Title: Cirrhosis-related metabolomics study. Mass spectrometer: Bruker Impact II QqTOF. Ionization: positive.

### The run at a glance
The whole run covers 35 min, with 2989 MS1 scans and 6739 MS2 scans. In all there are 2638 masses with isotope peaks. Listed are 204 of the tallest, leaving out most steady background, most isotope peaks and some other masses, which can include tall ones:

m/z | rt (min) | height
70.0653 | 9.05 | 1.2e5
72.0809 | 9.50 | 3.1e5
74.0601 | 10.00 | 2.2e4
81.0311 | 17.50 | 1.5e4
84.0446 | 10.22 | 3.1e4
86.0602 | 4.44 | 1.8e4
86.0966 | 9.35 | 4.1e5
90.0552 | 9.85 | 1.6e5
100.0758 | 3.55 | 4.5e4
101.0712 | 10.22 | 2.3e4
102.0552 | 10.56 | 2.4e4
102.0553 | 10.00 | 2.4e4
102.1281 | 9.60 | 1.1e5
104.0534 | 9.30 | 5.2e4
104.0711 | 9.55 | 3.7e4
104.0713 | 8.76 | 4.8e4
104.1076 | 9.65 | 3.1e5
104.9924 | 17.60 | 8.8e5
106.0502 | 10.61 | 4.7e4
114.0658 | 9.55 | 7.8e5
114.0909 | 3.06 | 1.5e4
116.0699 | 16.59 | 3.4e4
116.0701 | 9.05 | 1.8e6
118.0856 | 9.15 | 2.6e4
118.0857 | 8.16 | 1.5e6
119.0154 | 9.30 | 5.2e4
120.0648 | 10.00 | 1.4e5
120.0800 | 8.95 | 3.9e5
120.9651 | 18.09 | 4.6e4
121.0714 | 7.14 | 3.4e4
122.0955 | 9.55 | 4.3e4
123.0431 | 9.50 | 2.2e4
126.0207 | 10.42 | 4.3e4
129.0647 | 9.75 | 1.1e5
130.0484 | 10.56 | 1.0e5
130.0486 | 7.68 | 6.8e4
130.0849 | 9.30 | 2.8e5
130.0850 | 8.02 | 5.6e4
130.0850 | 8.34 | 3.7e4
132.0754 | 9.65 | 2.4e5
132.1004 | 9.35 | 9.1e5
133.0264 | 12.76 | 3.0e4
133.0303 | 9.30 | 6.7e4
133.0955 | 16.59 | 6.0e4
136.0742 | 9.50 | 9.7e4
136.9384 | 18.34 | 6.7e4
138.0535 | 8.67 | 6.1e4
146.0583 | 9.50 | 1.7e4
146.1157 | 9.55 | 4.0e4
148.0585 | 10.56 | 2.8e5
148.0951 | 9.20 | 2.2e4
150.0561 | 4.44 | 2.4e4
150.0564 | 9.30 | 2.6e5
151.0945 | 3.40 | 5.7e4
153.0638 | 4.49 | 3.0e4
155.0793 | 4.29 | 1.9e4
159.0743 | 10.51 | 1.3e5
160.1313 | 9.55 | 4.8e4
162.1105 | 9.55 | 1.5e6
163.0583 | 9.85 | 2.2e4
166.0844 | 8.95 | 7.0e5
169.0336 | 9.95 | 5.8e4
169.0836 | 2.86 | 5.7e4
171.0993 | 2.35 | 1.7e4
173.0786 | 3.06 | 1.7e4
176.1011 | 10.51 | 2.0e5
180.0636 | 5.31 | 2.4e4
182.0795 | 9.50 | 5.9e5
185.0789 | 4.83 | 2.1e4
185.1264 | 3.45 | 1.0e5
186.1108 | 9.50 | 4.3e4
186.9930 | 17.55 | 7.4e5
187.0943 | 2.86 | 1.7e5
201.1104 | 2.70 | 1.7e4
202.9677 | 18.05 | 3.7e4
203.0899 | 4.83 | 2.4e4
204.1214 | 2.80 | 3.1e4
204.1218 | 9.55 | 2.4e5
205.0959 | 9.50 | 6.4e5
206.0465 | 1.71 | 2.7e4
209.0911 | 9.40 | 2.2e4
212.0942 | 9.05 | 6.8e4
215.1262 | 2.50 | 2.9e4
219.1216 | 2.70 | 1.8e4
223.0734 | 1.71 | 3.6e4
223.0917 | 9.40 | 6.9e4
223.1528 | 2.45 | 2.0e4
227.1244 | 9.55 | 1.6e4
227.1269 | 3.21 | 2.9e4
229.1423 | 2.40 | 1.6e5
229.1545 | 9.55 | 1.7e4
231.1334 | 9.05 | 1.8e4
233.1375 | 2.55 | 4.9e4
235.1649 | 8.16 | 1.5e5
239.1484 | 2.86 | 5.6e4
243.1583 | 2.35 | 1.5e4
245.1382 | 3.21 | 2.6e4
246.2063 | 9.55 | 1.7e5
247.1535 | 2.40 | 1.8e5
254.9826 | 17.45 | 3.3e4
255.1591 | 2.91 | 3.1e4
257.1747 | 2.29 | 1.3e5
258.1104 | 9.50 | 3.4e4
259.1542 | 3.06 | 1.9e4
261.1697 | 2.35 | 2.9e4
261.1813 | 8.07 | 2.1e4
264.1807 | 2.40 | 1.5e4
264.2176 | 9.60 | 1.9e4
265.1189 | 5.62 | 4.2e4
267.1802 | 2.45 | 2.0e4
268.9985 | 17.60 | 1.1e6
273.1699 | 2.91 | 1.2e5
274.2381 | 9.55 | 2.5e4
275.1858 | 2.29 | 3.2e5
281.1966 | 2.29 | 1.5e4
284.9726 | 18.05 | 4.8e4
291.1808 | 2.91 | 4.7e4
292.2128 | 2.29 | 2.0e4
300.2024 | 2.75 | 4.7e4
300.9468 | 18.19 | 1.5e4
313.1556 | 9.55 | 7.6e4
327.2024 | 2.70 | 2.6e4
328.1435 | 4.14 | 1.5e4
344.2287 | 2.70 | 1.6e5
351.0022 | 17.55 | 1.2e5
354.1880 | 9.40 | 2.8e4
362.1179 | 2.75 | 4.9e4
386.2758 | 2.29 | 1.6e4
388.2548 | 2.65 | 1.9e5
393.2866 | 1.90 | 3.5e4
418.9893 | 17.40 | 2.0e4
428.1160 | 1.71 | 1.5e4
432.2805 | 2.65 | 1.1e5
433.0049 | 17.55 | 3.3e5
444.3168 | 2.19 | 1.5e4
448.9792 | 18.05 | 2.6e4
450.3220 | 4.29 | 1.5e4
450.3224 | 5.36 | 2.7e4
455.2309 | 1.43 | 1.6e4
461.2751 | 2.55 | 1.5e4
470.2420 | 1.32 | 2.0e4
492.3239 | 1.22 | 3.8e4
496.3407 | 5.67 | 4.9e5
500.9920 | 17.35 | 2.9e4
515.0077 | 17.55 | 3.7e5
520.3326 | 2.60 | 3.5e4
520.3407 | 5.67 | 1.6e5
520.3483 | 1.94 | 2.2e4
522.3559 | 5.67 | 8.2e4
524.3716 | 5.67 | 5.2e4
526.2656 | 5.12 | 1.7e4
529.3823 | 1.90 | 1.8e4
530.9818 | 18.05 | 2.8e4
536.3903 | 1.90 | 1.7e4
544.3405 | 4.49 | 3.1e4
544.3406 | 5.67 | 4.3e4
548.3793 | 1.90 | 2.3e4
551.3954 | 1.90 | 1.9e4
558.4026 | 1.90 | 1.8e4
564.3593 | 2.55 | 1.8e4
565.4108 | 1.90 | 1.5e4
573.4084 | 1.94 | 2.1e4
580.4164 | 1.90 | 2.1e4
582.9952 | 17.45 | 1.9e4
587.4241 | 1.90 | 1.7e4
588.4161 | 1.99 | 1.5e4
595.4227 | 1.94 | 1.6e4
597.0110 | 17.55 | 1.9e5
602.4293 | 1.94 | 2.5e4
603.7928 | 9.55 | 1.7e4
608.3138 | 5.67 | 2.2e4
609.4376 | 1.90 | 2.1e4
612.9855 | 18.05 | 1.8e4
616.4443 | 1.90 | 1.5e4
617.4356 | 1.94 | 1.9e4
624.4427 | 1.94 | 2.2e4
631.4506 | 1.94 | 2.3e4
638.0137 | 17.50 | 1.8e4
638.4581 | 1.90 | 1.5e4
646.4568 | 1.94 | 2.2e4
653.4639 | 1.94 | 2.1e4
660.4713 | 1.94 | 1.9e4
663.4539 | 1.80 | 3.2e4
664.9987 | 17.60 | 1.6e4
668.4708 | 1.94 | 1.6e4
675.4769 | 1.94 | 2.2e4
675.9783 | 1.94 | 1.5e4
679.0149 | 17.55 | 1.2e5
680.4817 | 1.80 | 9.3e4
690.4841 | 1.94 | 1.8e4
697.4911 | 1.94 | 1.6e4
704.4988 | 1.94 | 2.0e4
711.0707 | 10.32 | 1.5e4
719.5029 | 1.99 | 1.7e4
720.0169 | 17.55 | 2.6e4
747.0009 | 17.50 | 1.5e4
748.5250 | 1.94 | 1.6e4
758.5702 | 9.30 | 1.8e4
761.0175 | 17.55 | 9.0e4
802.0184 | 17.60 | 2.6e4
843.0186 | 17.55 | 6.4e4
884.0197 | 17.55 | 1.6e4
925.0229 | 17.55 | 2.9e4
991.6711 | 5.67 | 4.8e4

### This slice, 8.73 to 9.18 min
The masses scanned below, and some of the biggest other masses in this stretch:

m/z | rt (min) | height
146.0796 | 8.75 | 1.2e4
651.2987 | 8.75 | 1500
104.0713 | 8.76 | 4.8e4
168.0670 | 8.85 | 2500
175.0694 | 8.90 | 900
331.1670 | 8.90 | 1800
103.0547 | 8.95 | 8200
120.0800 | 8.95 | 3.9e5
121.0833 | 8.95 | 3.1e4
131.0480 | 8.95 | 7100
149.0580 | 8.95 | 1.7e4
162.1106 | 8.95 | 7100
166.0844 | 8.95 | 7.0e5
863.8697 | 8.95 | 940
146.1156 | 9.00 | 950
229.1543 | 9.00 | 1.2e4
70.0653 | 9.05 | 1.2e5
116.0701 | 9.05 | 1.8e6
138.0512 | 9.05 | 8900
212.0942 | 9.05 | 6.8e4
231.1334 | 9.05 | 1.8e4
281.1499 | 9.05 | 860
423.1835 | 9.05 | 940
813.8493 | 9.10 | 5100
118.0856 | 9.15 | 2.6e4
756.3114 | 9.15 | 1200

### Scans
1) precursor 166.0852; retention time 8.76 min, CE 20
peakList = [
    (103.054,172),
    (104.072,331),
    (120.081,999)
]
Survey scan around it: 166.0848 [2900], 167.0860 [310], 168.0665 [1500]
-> Likely formula C9H11NO2 ([M+H]+, ion C9H12NO2+). (p = 0.72).
Ranked candidates for C9H11NO2 [M+H]+:
  Phenylalanine, NC(Cc1ccccc1)C(=O)O: 0.32
  none of these: 0.68
Peak assignments:
  m/z 120.081 C8H10N+ loss of CH2O2
  m/z 103.054 C8H7+ loss of CH5NO2

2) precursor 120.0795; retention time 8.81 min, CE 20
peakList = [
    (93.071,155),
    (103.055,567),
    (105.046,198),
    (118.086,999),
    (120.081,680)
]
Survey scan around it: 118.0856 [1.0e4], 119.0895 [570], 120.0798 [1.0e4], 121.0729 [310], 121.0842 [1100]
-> Comes out with scan 1, whose fragments include this mass, so it may be a piece formed before the scan. From this scan alone: Composition C8H10N+; not identified further. A better scan would help confirm this.

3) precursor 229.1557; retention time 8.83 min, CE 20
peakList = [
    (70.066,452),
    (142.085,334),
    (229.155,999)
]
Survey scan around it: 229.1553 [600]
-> Best ion formula, uncertain: C11H21N2O3+. (p = 0.78). Class: Carboxylic acids and derivatives.
Peak assignments:
  m/z 229.155 C11H21N2O3+ precursor
  m/z 142.085 C7H12NO2+ loss of C4H9NO
  m/z 70.066 C4H8N+

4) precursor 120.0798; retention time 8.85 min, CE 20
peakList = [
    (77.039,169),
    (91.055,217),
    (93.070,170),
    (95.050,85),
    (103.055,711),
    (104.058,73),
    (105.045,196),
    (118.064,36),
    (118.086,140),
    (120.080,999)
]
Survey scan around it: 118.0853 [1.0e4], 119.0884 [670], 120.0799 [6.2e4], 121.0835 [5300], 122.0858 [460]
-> Appears at about the same time as scan 1, which has this ion among its fragments, so it may be a piece broken off in the ion source. Going by this scan only: Composition C8H10N+; not identified further. A better scan would help confirm this. (p = 0.92).
Peak assignments:
  m/z 120.080 C8H10N+ precursor
  m/z 103.055 C8H7+ loss of NH3
  m/z 93.070 C7H9+ loss of HCN
  m/z 91.055 C7H7+ loss of CH3N
  m/z 77.039 C6H5+ loss of C2H5N

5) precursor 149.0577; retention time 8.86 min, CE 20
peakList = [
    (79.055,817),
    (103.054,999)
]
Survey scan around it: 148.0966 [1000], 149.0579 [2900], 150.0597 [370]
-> Composition C9H9O2+; not identified further. (p = 1.00).
Ranked candidates:
  3-Isochromanone, O=C1Cc2ccccc2CO1 as [M+H]+: 0.07
  Tropic acid, O=C(O)C(CO)c1ccccc1 as [M+H-H2O]+: 0.05
  3-phenyllactic acid, O=C(O)C(O)Cc1ccccc1 as [M+H-H2O]+: 0.05
  none of these: 0.83
Peak assignments:
  m/z 103.054 C8H7+ loss of CH2O2
  m/z 79.055 C6H7+ loss of C3H2O2

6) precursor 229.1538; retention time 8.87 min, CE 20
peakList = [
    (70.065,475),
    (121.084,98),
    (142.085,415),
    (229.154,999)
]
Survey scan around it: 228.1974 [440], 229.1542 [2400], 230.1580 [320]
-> Best ion formula, uncertain: C11H21N2O3+. (p = 0.78). Class: Carboxylic acids and derivatives.
Peak assignments:
  m/z 229.154 C11H21N2O3+ precursor
  m/z 142.085 C7H12NO2+ loss of C4H9NO
  m/z 70.065 C4H8N+

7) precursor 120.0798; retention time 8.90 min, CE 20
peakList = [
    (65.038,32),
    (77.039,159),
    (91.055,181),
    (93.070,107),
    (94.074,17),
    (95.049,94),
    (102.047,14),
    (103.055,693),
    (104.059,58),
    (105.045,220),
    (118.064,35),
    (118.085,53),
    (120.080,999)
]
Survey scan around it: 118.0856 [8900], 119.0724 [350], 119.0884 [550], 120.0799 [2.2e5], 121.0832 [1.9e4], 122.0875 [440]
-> Comes out with scan 1, whose fragments include this mass, so it may be a piece formed before the scan. From this scan alone: Composition C8H10N+; not identified further. May be an in-source fragment. (p = 1.00).
Peak assignments:
  m/z 120.080 C8H10N+ precursor
  m/z 103.055 C8H7+ loss of NH3
  m/z 93.070 C7H9+ loss of HCN
  m/z 91.055 C7H7+ loss of CH3N
  m/z 77.039 C6H5+ loss of C2H5N
  m/z 65.038 C5H5+ loss of C3H5N

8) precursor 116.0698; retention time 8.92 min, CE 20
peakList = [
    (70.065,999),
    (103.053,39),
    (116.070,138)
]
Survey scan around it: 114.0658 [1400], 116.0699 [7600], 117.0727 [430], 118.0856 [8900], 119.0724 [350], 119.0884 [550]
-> Likely formula C5H9NO2 ([M+H]+, ion C5H10NO2+). (p = 0.72). Class: Carboxylic acids and derivatives. A better scan would help confirm this.
Ranked candidates for C5H9NO2 [M+H]+:
  Proline, O=C(O)C1CCCN1: 0.29
  Allylglycine, C=CCC(N)C(=O)O: 0.03
  none of these: 0.68
Peak assignments:
  m/z 116.070 C5H10NO2+ precursor
  m/z 70.065 C4H8N+ loss of CH2O2

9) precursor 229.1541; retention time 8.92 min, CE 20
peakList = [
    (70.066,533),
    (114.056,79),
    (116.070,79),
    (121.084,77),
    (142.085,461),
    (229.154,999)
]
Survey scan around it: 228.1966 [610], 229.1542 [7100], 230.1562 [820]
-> Best ion formula, uncertain: C11H21N2O3+. (p = 0.78). Class: Carboxylic acids and derivatives.
Peak assignments:
  m/z 229.154 C11H21N2O3+ precursor
  m/z 142.085 C7H12NO2+ loss of C4H9NO
  m/z 116.070 C5H10NO2+
  m/z 114.056 C5H8NO2+
  m/z 70.066 C4H8N+

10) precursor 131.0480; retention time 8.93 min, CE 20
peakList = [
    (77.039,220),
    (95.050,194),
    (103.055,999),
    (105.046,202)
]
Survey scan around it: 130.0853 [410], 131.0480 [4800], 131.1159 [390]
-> Composition C9H7O+; not identified further. (p = 1.00).
Peak assignments:
  m/z 103.055 C8H7+ loss of CO
  m/z 77.039 C6H5+ loss of C3H2O

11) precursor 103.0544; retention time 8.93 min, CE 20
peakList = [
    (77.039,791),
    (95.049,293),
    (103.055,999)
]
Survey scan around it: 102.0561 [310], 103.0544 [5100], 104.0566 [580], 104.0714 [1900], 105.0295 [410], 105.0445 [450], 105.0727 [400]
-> Appears at about the same time as scan 1, which has this ion among its fragments, so it may be a piece formed before the scan. Going by this scan only: Composition C8H7+; not identified further. (p = 1.00).
Peak assignments:
  m/z 103.055 C8H7+ precursor
  m/z 77.039 C6H5+ loss of C2H2

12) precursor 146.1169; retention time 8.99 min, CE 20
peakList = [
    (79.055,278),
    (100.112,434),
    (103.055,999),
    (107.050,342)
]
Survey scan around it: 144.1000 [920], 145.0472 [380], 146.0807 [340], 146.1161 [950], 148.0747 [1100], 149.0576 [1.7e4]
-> Composition C7H16NO2+; not identified further. Some main peaks are unassigned, so the spectrum may be mixed.

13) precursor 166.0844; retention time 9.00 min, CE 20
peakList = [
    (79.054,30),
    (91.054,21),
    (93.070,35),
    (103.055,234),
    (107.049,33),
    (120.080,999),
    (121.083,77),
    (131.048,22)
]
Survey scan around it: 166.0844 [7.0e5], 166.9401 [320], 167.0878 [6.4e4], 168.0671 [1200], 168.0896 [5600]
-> Likely formula C9H11NO2 ([M+H]+, ion C9H12NO2+). (p = 0.88).
Ranked candidates for C9H11NO2 [M+H]+:
  Phenylalanine, NC(Cc1ccccc1)C(=O)O: 0.30
  none of these: 0.70
Peak assignments:
  m/z 120.080 C8H10N+ loss of CH2O2
  m/z 103.055 C8H7+ loss of CH5NO2

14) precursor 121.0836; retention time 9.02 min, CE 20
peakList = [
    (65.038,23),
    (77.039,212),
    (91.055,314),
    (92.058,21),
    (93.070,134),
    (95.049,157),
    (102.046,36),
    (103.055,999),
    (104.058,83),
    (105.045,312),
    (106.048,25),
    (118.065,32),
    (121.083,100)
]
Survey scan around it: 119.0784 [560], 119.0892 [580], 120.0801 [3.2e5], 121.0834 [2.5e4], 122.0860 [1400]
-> Composition C8H10N+; not identified further. The selected precursor is its M+1 isotope peak. (p = 0.95)

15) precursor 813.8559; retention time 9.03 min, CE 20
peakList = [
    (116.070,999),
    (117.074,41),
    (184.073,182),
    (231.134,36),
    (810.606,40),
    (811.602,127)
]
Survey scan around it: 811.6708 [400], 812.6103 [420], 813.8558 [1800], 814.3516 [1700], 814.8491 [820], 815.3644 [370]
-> Likely multiply charged ion. Another ion of the same compound would help confirm this. (p = 0.90)

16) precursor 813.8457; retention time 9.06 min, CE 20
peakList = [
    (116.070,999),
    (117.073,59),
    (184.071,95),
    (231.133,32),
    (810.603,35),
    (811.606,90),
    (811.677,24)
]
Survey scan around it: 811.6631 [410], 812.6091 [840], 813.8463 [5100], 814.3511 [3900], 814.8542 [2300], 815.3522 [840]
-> Likely multiply charged ion. Another ion of the same compound would help confirm this. (p = 0.90)

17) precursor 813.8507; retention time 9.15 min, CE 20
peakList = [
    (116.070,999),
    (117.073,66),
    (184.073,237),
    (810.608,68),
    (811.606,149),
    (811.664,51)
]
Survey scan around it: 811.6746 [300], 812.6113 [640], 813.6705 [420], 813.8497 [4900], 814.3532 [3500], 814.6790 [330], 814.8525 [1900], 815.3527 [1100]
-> Likely multiply charged ion. Another ion of the same compound would help confirm this. (p = 0.90)

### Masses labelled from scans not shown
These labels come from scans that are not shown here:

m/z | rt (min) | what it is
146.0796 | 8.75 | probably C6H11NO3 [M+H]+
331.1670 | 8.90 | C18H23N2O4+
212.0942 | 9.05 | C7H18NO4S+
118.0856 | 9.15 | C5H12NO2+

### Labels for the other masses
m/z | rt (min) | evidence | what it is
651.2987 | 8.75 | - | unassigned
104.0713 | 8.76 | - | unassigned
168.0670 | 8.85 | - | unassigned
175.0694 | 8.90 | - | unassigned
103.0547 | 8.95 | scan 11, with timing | C8H7+, probably an in-source fragment of the molecule that gives 166.0844 (C9H11NO2)
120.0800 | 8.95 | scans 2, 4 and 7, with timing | C8H10N+, probably an in-source fragment of the molecule that gives 166.0844 (C9H11NO2)
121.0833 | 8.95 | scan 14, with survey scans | probably an isotope peak of 120.0800
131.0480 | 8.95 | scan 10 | C9H7O+
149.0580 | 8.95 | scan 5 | C9H9O2+
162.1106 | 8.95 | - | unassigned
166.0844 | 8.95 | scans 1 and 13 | probably C9H11NO2 [M+H]+
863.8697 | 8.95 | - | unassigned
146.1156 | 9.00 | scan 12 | probably C7H16NO2+ (the spectrum may be mixed)
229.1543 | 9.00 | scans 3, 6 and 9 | tentatively C11H21N2O3+
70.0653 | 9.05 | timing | probably an in-source fragment of the molecule that gives 116.0701 (C5H9NO2)
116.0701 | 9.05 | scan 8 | probably C5H9NO2 [M+H]+
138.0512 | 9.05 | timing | probably [M+Na]+ of the molecule that gives 116.0701 (C5H9NO2)
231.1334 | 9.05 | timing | probably [2M+H]+ of the molecule that gives 116.0701 (C5H9NO2)
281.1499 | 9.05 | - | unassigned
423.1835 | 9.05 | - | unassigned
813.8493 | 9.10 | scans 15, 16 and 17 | probably a multiply charged ion
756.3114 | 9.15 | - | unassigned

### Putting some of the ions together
- At 8.95 min, 3 masses probably come from one molecule, C9H11NO2: 166.0844 [M+H]+, 103.0547 fragment and 120.0800 fragment.
- At 9.05 min, 4 masses probably come from one molecule, C5H9NO2: 116.0701 [M+H]+, 138.0512 [M+Na]+, 231.1334 [2M+H]+ and 70.0653 fragment.